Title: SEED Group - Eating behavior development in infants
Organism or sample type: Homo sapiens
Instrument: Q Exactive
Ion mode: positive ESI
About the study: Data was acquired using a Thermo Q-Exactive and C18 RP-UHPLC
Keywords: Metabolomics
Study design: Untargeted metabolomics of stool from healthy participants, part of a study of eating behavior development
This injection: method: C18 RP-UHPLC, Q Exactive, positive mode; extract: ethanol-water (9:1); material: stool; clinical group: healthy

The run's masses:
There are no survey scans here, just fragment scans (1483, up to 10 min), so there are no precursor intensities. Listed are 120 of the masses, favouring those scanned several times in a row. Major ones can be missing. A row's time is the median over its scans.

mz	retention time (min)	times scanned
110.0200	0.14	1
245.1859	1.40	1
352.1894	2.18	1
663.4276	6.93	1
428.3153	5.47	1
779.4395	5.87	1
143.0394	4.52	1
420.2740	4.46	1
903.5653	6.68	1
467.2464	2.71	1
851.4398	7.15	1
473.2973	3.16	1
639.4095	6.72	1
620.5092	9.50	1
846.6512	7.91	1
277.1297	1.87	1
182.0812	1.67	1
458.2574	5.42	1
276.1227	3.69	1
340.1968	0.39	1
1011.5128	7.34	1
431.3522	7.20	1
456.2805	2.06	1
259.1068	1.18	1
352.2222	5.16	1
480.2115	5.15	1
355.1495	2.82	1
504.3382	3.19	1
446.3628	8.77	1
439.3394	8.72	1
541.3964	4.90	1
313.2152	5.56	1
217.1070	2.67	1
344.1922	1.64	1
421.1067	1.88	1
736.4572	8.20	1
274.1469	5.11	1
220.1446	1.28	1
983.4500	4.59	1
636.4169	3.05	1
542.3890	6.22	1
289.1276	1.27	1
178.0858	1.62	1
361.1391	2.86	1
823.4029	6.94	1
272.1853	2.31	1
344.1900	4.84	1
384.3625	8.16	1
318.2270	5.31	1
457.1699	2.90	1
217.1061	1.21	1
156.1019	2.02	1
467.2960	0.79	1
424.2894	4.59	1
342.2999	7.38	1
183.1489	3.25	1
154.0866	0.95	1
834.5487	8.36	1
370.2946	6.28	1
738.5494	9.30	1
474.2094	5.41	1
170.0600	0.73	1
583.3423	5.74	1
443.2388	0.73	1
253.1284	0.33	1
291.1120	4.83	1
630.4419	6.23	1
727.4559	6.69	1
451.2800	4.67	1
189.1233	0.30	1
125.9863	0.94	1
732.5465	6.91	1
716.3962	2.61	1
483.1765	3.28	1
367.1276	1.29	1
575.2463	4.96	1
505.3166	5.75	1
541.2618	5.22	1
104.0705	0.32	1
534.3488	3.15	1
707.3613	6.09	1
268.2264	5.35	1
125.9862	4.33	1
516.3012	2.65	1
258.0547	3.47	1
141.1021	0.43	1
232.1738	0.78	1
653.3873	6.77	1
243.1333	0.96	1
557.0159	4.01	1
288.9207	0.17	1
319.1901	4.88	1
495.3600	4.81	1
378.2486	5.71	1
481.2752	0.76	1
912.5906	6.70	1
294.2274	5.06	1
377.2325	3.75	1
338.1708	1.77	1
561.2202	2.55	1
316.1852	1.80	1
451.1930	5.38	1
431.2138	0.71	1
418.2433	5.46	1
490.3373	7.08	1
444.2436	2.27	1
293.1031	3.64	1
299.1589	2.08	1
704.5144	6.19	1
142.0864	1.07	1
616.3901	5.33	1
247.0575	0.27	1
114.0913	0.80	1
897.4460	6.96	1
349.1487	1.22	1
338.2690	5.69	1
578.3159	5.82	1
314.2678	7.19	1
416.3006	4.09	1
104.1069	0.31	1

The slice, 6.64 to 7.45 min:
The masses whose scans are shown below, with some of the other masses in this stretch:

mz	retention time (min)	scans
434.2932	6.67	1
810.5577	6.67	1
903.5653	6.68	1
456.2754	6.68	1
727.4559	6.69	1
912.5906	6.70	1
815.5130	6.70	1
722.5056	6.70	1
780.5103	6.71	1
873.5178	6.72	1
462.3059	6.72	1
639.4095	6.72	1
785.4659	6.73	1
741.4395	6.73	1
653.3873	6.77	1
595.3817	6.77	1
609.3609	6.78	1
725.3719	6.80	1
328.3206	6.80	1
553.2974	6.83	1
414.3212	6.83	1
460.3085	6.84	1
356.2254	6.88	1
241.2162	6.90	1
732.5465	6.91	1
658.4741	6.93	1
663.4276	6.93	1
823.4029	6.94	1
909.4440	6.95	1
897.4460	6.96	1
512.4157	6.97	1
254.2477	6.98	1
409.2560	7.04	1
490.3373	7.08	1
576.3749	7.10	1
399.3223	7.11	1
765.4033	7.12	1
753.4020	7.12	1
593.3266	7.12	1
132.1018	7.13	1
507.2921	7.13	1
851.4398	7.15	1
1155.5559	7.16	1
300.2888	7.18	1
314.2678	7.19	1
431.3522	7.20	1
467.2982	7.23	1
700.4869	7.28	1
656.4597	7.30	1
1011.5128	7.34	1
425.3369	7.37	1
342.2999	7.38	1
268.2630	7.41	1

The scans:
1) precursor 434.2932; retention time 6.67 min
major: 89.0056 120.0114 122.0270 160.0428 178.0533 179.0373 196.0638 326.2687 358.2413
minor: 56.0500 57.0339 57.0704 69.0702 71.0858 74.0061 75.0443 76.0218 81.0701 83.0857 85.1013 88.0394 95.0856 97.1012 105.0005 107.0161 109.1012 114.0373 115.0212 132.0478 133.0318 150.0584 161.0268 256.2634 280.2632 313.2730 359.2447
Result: Tentatively CCCCCCCCCCCCCCCC(=O)NC(CSCC(O)CO)C(=O)O or a related isomer (C22H43NO5S, [M+H]+). Estimated probability 0.51. Likely class: Carboxylic acids and derivatives.

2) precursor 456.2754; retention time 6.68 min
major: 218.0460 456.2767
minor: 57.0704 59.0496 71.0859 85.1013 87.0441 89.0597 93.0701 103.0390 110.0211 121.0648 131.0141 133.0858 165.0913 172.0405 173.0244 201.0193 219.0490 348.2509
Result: Comes out with scan 1, and the two masses fit one molecule, C22H43NO5S, as [M+H]+ there and [M+Na]+ here. The ion is then C22H43NNaO5S+.
Chance of each structure for C22H43NO5S [M+Na]+:
  CCCCCCCCCCCCCCCC(=O)NC(CSCC(O)CO)C(=O)O: 28%
  something else: 72%

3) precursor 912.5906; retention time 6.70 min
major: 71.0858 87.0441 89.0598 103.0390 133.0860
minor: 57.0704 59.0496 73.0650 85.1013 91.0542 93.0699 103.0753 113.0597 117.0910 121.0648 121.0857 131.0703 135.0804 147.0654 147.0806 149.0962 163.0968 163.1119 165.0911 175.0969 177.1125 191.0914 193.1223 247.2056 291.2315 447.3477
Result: Small ions: 103.0390 C4H7O3+, 89.0598 C4H9O2+, 87.0441 C4H7O2+, 85.1013 C6H13+, 71.0858 C5H11+. Commonly read as 89.0598 (polyethylene glycol unit), though other structures fit. Formula: undetermined. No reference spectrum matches.

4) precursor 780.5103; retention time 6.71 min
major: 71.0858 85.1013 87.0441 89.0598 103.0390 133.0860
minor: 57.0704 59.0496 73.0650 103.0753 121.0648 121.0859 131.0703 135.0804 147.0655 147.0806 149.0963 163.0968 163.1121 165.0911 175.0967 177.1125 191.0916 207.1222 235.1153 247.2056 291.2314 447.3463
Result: Ion C39H74NO14+, likely [M+NH4]+ of C39H70O14; structure open. Estimated probability 0.99. Likely class: Phenol ethers.
Chance of each structure for C39H70O14 [M+NH4]+:
  CCCCCCCCCc1ccc(OCCOCCOCCOCCOCCOCCOCCOCCOCCOCCOCCOCC(=O)O)cc1: 43%
  CCC(C)CCC(CC)c1ccc(OCCOCCOCCOCCOCCOCCOCCOCCOCCOCCOCCOCC(=O)O)cc1: 6%
  something else: 51%

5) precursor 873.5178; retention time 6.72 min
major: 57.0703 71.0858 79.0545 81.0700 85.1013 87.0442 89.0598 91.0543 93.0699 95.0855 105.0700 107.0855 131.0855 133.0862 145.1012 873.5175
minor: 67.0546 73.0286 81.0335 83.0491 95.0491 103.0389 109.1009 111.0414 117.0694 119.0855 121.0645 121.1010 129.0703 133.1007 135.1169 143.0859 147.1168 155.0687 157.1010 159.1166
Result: Tentatively CCCCCCCCCc1ccc(OCCOCCOCCOCCOCCOCCOCCOCCOCCOCCOCCOCCOCCOCC(=O)O)cc1 or a related isomer (C43H78O16, [M+Na]+). This ion alone may not settle the call. Estimated probability 0.51.

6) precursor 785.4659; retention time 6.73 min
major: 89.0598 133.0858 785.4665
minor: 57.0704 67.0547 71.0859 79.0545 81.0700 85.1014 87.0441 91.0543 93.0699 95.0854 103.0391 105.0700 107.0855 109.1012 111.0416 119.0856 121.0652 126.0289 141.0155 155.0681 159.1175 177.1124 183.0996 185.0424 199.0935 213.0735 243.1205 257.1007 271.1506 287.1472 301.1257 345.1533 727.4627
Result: Elutes with scan 4, and the two masses fit one molecule, C39H70O14, as [M+NH4]+ there and [M+Na]+ here. Tentatively CCCCCCCCCc1ccc(OCCOCCOCCOCCOCCOCCOCCOCCOCCOCCOCCOCC(=O)O)cc1 or a related isomer (C39H70O14, [M+Na]+). This ion alone may not settle the call. Estimated probability 0.52.

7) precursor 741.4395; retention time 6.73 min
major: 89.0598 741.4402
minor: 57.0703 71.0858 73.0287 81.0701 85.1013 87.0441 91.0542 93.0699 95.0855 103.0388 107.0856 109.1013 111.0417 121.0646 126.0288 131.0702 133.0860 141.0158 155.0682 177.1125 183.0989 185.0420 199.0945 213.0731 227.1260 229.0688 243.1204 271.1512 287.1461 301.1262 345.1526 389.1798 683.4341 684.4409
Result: Ion C37H66NaO13+, likely [M+Na]+ of C37H66O13; structure open. Estimated probability 0.93.
Chance of each structure for C37H66O13 [M+Na]+:
  CCCCCCCCCc1ccc(OCCOCCOCCOCCOCCOCCOCCOCCOCCOCCOCC(=O)O)cc1: 44%
  CCC(C)CCC(CC)c1ccc(OCCOCCOCCOCCOCCOCCOCCOCCOCCOCCOCC(=O)O)cc1: 5%
  something else: 51%

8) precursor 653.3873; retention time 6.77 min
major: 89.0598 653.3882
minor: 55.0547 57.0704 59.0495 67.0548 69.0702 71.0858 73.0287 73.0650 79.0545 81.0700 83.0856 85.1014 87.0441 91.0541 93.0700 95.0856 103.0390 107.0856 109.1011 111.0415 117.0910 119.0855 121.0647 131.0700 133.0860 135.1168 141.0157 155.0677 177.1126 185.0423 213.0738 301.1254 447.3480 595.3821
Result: Peaks explained: 89.0598 C4H9O2+, 87.0441 C4H7O2+. Ion C33H58NaO11+, likely [M+Na]+ of C33H58O11; structure open. Estimated probability 0.96. Likely class: Benzene and substituted derivatives.

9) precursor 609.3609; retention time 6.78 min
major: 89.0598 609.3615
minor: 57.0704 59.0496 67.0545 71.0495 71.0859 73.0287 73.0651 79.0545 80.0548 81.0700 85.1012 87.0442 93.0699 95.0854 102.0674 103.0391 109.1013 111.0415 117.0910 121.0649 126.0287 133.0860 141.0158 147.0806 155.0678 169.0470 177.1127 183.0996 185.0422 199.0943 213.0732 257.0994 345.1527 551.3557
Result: Assigned product ions: 111.0415 C4H8NaO2+, 89.0598 C4H9O2+, 87.0442 C4H7O2+, 71.0859 C5H11+. Ion C31H54NaO10+, likely [M+Na]+ of C31H54O10; structure open. Estimated probability 0.97. Likely class: Benzene and substituted derivatives.
Chance of each structure for C31H54O10 [M+Na]+:
  CCCCCCCCCc1ccc(OCCOCCOCCOCCOCCOCCOCCOCC(=O)O)cc1: 26%
  something else: 74%

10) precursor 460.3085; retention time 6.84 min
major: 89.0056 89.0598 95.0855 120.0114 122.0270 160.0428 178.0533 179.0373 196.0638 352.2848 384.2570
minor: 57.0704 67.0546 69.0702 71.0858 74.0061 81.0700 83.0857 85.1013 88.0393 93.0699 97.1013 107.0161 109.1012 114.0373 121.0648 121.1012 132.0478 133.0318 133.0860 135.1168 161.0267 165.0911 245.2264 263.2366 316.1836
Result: Ion C24H46NO5S+, likely [M+H]+ of C24H45NO5S; structure open. Estimated probability 0.88. Likely class: Carboxylic acids and derivatives.
Chance of each structure for C24H45NO5S [M+H]+:
  CCCCCCCCC=CCCCCCCCC(=O)NC(CSCC(O)CO)C(=O)O (in silico): 20%
  something else: 80%

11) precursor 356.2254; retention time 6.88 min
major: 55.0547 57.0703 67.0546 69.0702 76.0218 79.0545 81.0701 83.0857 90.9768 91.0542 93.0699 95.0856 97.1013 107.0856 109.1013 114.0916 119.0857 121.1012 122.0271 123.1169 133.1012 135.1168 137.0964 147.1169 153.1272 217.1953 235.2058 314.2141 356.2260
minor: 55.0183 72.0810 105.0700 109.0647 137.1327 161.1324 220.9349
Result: The ion is C19H34NO3S+. Estimated probability 0.94.

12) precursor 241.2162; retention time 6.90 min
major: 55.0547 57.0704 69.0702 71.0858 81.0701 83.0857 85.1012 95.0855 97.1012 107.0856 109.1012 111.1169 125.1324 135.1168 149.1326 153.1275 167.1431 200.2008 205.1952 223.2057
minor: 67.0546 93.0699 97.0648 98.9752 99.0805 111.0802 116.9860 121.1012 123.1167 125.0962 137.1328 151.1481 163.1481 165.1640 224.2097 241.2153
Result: Assigned product ions: 223.2057 C15H27O+, 167.1431 C11H19O+, 83.0857 C6H11+, 69.0702 C5H9+. Level 3: related to the [M+H-H2O]+ ion of 16-hydroxypalmitic acid, O=C(O)CCCCCCCCCCCCCCCO, with -CH2 (-14.0157 Da). That gives C15H29O2+. The formula is firmer than the structure.

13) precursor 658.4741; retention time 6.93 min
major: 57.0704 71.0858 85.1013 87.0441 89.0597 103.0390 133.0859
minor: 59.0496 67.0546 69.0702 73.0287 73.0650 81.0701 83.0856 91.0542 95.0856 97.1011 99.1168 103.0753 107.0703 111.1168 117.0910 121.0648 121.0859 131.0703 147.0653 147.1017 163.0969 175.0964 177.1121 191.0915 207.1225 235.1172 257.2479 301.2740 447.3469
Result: Peaks explained: 103.0390 C4H7O3+, 89.0597 C4H9O2+, 87.0441 C4H7O2+, 85.1013 C6H13+, 71.0858 C5H11+, 57.0704 C4H9+. Tentatively CCCCCCCCCCCCOCCOCCOCCOCCOCCOCCOCCOCCOCCOCC(=O)O or a related isomer (C32H64O12, [M+NH4]+). Estimated probability 0.69. Likely class: Carboxylic acids and derivatives.

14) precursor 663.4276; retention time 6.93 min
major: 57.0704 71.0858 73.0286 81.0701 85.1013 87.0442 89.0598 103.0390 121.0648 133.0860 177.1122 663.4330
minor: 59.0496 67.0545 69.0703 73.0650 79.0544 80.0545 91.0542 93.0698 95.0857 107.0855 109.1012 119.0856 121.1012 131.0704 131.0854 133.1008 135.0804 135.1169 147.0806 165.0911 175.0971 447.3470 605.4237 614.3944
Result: Comes out with scan 13, and the two masses fit one molecule, C32H64O12, as [M+NH4]+ there and [M+Na]+ here. That would make the ion C32H64NaO12+.

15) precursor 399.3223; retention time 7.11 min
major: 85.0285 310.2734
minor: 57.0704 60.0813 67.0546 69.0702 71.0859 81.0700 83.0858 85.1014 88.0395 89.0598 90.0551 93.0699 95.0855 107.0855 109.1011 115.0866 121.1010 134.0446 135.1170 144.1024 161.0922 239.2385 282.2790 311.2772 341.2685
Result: Best ion formula, uncertain: C22H43N2O4+. Estimated probability 0.81.

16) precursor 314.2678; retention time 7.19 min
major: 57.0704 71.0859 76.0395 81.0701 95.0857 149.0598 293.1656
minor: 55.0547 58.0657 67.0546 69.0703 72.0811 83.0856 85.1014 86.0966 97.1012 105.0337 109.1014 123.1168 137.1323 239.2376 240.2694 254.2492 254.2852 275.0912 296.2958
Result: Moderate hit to N-palmitoylglycine, CCCCCCCCCCCCCCCC(=O)NCC(=O)O; C18H35NO3 as [M+H]+. The formula is firmer than the structure. Chain isomers are possible. Compound class: Carboxylic acids and derivatives.

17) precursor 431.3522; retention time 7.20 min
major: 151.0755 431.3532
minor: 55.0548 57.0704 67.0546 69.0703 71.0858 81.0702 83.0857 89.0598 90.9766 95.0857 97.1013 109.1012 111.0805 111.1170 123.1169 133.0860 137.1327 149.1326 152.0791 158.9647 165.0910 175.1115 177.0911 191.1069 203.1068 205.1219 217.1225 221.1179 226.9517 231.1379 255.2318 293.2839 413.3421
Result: The ion is C28H47O3+. Estimated probability 1.00. Likely class: Prenol lipids.

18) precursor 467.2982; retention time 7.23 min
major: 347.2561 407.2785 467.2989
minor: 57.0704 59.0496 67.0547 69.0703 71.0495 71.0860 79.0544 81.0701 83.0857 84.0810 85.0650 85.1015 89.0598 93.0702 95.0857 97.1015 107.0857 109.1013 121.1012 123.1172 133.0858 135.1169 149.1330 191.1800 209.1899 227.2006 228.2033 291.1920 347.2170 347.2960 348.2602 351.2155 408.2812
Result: Ion C24H44NaO7+, likely [M+Na]+ of C24H44O7; structure open. Estimated probability 0.96.

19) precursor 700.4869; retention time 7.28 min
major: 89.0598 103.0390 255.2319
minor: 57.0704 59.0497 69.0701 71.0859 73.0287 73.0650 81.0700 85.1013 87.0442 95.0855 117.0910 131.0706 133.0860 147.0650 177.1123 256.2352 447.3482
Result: Ion C34H70NO13+, likely [M+NH4]+ of C34H66O13; structure open. Estimated probability 0.98.
Chance of each structure for C34H66O13 [M+NH4]+:
  CCCCCCCCCCCCCC(=O)OCCOCCOCCOCCOCCOCCOCCOCCOCCOCC(=O)O (in silico): 15%
  something else: 85%

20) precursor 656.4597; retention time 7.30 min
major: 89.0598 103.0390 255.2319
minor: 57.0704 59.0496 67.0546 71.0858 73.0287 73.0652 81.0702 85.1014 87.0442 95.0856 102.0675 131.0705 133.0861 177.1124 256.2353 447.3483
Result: Ion C32H66NO12+, likely [M+NH4]+ of C32H62O12; structure open. Estimated probability 0.96. Likely class: Carboxylic acids and derivatives.
Chance of each structure for C32H62O12 [M+NH4]+:
  CCCCCCCCCCCCCC(=O)OCCOCCOCCOCCOCCOCCOCCOCCOCC(=O)O (in silico): 22%
  something else: 78%

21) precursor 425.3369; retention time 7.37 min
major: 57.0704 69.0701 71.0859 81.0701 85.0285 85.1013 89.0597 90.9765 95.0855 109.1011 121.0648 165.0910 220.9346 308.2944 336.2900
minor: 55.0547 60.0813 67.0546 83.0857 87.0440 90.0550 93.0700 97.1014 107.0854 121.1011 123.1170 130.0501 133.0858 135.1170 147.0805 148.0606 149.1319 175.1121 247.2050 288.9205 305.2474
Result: Small ions: 121.0648 C8H9O+, 85.0285 C4H5O2+, 81.0701 C6H9+, 71.0859 C5H11+, 57.0704 C4H9+. Commonly read as 85.0285 (the acylcarnitine marker), though other structures fit. Formula: undetermined. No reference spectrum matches.

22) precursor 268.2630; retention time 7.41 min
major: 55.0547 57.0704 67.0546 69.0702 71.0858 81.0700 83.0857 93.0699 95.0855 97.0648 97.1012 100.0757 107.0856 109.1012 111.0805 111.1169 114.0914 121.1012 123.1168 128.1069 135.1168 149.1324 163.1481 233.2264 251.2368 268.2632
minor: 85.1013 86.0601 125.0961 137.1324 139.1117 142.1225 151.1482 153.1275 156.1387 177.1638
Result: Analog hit: FA 18:1 amide | [M+H]+ | delta -14.0157 | -CH2. Formula C17H33NO, [M+H]+. Suggests one CH2 fewer (demethylated form or lower homolog).

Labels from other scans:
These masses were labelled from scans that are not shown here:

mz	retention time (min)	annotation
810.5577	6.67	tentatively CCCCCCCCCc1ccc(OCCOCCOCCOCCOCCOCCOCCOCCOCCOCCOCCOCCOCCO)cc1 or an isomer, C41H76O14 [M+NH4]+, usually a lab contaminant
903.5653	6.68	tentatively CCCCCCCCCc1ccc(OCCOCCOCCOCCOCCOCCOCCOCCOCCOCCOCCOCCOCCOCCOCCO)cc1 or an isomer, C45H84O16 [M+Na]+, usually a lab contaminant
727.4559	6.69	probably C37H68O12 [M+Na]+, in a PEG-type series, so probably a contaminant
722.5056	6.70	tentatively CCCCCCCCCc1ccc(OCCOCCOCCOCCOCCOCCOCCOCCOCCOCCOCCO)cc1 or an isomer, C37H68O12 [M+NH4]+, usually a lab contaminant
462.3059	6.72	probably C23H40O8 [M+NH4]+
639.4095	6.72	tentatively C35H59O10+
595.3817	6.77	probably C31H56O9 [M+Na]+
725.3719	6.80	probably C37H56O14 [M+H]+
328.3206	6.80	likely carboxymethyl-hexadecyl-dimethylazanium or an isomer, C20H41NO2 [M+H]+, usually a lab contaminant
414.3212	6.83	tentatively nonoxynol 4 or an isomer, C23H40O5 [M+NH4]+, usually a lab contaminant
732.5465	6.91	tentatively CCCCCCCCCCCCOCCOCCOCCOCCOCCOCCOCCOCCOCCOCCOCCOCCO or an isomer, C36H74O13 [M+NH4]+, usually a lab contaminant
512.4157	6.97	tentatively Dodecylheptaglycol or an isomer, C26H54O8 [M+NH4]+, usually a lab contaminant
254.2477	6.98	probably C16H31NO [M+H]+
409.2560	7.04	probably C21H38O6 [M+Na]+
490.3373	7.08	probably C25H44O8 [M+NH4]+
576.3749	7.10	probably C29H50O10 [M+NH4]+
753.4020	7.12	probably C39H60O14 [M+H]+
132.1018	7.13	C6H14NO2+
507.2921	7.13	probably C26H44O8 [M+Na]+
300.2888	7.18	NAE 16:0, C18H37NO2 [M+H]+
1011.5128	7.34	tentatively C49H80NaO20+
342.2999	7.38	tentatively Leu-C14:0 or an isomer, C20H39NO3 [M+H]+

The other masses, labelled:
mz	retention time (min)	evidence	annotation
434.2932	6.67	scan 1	tentatively CCCCCCCCCCCCCCCC(=O)NC(CSCC(O)CO)C(=O)O or an isomer, C22H43NO5S [M+H]+
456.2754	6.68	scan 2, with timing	probably [M+Na]+ of the molecule that gives 434.2932 (tentatively CCCCCCCCCCCCCCCC(=O)NC(CSCC(O)CO)C(=O)O or an isomer)
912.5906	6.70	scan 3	unlabelled
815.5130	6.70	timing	probably [M+Na]+ of the molecule that gives 810.5577 (C41H76O14), usually a lab contaminant
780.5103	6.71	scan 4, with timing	probably [M+NH4]+ of the molecule that gives 785.4659 (C39H70O14), usually a lab contaminant
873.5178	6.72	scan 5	tentatively CCCCCCCCCc1ccc(OCCOCCOCCOCCOCCOCCOCCOCCOCCOCCOCCOCCOCCOCC(=O)O)cc1 or an isomer, C43H78O16 [M+Na]+, usually a lab contaminant
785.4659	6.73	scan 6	tentatively CCCCCCCCCc1ccc(OCCOCCOCCOCCOCCOCCOCCOCCOCCOCCOCCOCC(=O)O)cc1 or an isomer, C39H70O14 [M+Na]+, usually a lab contaminant
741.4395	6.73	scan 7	probably C37H66O13 [M+Na]+, in a PEG-type series, so probably a contaminant
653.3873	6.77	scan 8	probably C33H58O11 [M+Na]+, in a PEG-type series, so probably a contaminant
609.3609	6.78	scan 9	probably C31H54O10 [M+Na]+, in a PEG-type series, so probably a contaminant
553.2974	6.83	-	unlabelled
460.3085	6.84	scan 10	probably C24H45NO5S [M+H]+
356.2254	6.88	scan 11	C19H34NO3S+
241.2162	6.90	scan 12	C15H29O2+
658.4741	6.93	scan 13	tentatively CCCCCCCCCCCCOCCOCCOCCOCCOCCOCCOCCOCCOCCOCC(=O)O or an isomer, C32H64O12 [M+NH4]+, usually a lab contaminant
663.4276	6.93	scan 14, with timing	probably [M+Na]+ of the molecule that gives 658.4741 (C32H64O12), usually a lab contaminant
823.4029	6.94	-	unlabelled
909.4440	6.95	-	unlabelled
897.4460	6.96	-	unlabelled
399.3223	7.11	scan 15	tentatively C22H43N2O4+
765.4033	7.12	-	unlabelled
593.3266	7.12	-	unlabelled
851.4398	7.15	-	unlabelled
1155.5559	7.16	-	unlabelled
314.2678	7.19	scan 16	tentatively N-palmitoylglycine or an isomer, C18H35NO3 [M+H]+
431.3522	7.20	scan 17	C28H47O3+
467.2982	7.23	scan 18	probably C24H44O7 [M+Na]+
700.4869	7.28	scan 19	probably C34H66O13 [M+NH4]+
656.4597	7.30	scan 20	probably C32H62O12 [M+NH4]+
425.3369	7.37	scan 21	unlabelled
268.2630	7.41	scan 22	probably C17H33NO [M+H]+

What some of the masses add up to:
- At 6.67 min, 2 masses probably come from one molecule, tentatively CCCCCCCCCCCCCCCC(=O)NC(CSCC(O)CO)C(=O)O or an isomer (C22H43NO5S): 434.2932 [M+H]+ and 456.2754 [M+Na]+.
- At 6.67 min, 2 masses probably come from one molecule, tentatively CCCCCCCCCc1ccc(OCCOCCOCCOCCOCCOCCOCCOCCOCCOCCOCCOCCOCCO)cc1 or an isomer (C41H76O14), usually a lab contaminant: 810.5577 [M+NH4]+ and 815.5130 [M+Na]+.
- At 6.73 min, 2 masses probably come from one molecule, tentatively CCCCCCCCCc1ccc(OCCOCCOCCOCCOCCOCCOCCOCCOCCOCCOCCOCC(=O)O)cc1 or an isomer (C39H70O14), usually a lab contaminant: 785.4659 [M+Na]+ and 780.5103 [M+NH4]+.
- At 6.93 min, 2 masses probably come from one molecule, tentatively CCCCCCCCCCCCOCCOCCOCCOCCOCCOCCOCCOCCOCCOCC(=O)O or an isomer (C32H64O12), usually a lab contaminant: 658.4741 [M+NH4]+ and 663.4276 [M+Na]+.